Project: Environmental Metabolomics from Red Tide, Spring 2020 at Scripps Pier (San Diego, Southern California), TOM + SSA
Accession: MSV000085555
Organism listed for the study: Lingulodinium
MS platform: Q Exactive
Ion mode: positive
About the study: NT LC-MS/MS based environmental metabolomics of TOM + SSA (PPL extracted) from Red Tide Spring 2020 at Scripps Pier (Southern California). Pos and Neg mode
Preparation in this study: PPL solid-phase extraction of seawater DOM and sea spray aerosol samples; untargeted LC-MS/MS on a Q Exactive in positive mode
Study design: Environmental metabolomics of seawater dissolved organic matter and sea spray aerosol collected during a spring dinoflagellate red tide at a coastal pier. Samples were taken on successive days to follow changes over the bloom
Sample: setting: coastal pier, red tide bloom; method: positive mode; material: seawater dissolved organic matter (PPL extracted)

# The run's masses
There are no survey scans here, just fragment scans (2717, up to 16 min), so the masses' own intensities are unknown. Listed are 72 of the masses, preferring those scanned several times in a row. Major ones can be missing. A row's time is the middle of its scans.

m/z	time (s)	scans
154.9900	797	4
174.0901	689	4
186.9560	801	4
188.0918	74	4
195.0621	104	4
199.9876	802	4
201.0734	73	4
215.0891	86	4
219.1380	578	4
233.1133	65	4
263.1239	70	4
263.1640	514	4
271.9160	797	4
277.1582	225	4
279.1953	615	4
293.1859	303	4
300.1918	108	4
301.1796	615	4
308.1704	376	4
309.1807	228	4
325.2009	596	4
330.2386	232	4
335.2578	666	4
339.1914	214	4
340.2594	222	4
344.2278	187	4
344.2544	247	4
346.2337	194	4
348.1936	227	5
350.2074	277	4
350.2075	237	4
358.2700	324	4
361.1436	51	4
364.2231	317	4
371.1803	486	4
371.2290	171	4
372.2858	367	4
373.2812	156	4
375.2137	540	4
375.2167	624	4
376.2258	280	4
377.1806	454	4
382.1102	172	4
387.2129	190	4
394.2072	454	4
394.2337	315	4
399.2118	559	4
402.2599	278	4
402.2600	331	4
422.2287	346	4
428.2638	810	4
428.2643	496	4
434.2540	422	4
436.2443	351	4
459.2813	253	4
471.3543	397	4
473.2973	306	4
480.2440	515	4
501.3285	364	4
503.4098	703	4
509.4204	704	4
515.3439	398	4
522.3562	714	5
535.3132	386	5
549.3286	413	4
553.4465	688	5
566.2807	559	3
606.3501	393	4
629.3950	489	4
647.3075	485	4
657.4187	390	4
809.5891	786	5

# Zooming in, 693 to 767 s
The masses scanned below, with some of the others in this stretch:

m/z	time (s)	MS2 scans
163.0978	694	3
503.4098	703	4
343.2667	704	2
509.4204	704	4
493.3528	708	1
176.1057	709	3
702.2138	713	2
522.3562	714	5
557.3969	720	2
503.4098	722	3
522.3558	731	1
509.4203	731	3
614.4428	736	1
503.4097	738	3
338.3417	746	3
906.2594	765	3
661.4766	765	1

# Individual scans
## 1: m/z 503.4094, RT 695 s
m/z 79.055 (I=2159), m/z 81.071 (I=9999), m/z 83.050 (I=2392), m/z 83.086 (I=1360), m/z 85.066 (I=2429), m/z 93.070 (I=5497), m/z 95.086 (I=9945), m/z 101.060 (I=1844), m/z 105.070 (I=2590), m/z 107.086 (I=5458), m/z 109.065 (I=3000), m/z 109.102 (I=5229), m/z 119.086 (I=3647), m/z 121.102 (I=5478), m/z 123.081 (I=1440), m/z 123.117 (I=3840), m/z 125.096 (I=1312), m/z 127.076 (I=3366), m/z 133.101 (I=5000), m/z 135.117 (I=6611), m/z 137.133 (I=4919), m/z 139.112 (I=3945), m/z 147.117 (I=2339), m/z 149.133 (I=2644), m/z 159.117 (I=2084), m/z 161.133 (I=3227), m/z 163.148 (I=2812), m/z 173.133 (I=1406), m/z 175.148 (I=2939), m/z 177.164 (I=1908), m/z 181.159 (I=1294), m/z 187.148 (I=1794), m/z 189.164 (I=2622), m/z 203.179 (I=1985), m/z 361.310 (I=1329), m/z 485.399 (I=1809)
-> Composition C32H55O4+; not identified further.
Assigned peaks:
  79.055 C6H7+
  81.071 C6H9+
  83.050 C5H7O+
  83.086 C6H11+
  85.066 C5H9O+
  93.070 C7H9+
  95.086 C7H11+
  101.060 C5H9O2+
  105.070 C8H9+
  107.086 C8H11+
  109.065 C7H9O+
  109.102 C8H13+
  119.086 C9H11+
  121.102 C9H13+
  123.081 C8H11O+
  123.117 C9H15+
  125.096 C8H13O+
  127.076 C7H11O2+
  133.101 C10H13+
  135.117 C10H15+
  137.133 C10H17+
  139.112 C9H15O+
  147.117 C11H15+
  149.133 C11H17+
  159.117 C12H15+
  161.133 C12H17+
  163.148 C12H19+
  173.133 C13H17+
  175.148 C13H19+
  177.164 C13H21+
  181.159 C12H21O+
  187.148 C14H19+
  189.164 C14H21+
  203.179 C15H23+
  361.310 C24H41O2+
  485.399 C32H53O3+

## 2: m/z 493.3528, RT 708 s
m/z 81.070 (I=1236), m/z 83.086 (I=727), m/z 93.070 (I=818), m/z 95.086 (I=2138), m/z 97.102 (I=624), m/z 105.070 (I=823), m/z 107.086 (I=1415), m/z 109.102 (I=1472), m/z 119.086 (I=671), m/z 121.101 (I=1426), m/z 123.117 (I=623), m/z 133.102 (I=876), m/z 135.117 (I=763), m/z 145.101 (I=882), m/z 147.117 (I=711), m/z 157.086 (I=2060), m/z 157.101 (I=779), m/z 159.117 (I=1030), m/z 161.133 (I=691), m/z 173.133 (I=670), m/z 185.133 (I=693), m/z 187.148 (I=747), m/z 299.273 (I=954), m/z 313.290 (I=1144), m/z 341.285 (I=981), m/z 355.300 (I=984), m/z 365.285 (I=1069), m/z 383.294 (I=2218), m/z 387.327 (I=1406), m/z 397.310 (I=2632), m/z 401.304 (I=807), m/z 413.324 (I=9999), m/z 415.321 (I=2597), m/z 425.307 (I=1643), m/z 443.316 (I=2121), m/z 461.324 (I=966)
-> Best ion formula, uncertain: C29H49O6+.
Assigned peaks:
  81.070 C6H9+
  83.086 C6H11+
  93.070 C7H9+
  95.086 C7H11+
  97.102 C7H13+
  105.070 C8H9+
  107.086 C8H11+
  109.102 C8H13+
  119.086 C9H11+
  121.101 C9H13+
  123.117 C9H15+
  133.102 C10H13+
  135.117 C10H15+
  145.101 C11H13+
  147.117 C11H15+
  157.086 C8H13O3+
  157.101 C12H13+
  159.117 C12H15+
  161.133 C12H17+
  173.133 C13H17+
  185.133 C14H17+
  187.148 C14H19+
  299.273 C22H35+
  313.290 C23H37+
  341.285 C24H37O+
  355.300 C25H39O+
  365.285 C26H37O+
  383.294 C26H39O2+
  387.327 C26H43O2+
  397.310 C27H41O2+
  415.321 C27H43O3+
  425.307 C28H41O3+
  443.316 C28H43O4+

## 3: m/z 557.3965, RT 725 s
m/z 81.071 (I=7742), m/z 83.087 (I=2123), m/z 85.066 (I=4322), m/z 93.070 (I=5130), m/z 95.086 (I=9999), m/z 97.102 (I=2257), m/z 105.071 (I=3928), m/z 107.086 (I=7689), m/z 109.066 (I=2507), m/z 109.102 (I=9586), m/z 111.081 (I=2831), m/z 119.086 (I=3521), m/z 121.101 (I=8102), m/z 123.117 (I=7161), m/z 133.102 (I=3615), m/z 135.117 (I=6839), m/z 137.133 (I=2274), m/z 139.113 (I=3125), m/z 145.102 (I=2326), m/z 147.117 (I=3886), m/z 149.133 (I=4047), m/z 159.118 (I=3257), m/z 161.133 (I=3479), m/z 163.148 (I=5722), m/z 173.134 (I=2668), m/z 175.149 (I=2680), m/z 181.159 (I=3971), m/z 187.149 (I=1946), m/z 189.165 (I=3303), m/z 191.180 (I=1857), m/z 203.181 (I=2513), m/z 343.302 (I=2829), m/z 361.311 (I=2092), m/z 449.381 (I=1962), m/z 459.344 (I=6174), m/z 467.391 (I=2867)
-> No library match. No formula scored well. By mass alone: 163.148 C12H19+, 149.133 C11H17+, 147.117 C11H15+, 137.133 C10H17+, 135.117 C10H15+, 133.102 C10H13+, 123.117 C9H15+, 121.101 C9H13+, 109.102 C8H13+, 107.086 C8H11+, 97.102 C7H13+, 95.086 C7H11+, 93.070 C7H9+.

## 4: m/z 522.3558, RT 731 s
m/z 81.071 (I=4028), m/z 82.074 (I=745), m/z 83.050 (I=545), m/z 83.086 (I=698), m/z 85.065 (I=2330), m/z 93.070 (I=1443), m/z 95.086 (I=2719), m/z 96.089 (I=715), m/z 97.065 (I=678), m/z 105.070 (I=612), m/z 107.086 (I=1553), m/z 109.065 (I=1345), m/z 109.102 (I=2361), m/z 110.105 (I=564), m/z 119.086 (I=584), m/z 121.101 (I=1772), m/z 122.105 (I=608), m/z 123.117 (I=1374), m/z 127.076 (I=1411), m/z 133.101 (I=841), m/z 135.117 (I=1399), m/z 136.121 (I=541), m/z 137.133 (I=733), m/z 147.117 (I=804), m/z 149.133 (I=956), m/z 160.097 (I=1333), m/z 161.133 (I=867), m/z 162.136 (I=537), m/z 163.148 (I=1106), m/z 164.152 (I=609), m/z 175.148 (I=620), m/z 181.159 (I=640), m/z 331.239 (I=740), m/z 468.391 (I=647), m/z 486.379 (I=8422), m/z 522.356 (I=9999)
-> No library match. No formula scored well. Neutral losses: HCl to 486.379. By mass alone: 163.148 C12H19+, 161.133 C12H17+, 160.097 C7H14NO3+, 149.133 C11H17+, 147.117 C11H15+, 137.133 C10H17+, 135.117 C10H15+, 133.101 C10H13+, 127.076 C7H11O2+, 123.117 C9H15+, 121.101 C9H13+, 119.086 C9H11+, 109.102 C8H13+, 109.065 C7H9O+, 107.086 C8H11+, 105.070 C8H9+, 97.065 C6H9O+, 95.086 C7H11+, 93.070 C7H9+, 85.065 C5H9O+, 83.086 C6H11+.

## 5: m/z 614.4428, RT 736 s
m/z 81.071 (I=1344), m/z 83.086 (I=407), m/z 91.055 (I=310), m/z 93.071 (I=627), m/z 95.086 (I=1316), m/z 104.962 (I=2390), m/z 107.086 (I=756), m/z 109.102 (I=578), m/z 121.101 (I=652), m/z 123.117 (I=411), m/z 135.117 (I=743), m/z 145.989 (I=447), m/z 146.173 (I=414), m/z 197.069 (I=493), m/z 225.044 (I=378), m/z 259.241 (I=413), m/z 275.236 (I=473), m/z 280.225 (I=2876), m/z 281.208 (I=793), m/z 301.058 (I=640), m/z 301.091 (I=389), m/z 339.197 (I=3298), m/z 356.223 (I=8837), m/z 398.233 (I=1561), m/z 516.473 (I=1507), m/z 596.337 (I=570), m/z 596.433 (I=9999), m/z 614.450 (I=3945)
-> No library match. Ranked ion formulas (unconfirmed): C32H65NNaO6S+, score 0.22. Neutral losses: H2O to 596.433. By mass alone: 135.117 C10H15+, 121.101 C9H13+, 109.102 C8H13+, 107.086 C8H11+, 95.086 C7H11+, 93.071 C7H9+.

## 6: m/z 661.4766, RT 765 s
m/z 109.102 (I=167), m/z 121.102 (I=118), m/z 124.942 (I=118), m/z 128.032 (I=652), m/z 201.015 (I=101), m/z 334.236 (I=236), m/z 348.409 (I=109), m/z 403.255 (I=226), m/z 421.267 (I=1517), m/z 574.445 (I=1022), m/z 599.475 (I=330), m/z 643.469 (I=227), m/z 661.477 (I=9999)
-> [M+Na]+ of C36H66N2O7; a weak lead is CC(C)CCCCCCCC=CCCC(=O)OC(CCCCCCCCCCC(C)C)CC(=O)NCC(=O)NC(CO)C(=O)O or something close to it. Likely class: Carboxylic acids and derivatives.
Assigned peaks:
  109.102 C8H13+
  121.102 C9H13+
  128.032 C3H7NNaO3+
  334.236 C18H33NNaO3+
  421.267 C21H38N2NaO5+
  574.445 C33H61NNaO5+
  599.475 C35H64N2NaO4+
  661.477 C36H66N2NaO7+ (precursor)

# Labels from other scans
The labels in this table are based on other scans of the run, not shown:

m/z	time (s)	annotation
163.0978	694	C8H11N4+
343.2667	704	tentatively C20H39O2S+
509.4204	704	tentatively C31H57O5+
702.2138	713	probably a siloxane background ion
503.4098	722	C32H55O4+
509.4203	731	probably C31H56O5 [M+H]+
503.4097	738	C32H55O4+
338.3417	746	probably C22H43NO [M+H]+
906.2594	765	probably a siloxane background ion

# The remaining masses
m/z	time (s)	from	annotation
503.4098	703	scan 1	C32H55O4+
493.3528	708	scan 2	tentatively C29H49O6+
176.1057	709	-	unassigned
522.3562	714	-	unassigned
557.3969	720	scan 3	unassigned
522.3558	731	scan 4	unassigned
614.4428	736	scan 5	unassigned
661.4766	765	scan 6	tentatively CC(C)CCCCCCCC=CCCC(=O)OC(CCCCCCCCCCC(C)C)CC(=O)NCC(=O)NC(CO)C(=O)O or an isomer, C36H66N2O7 [M+Na]+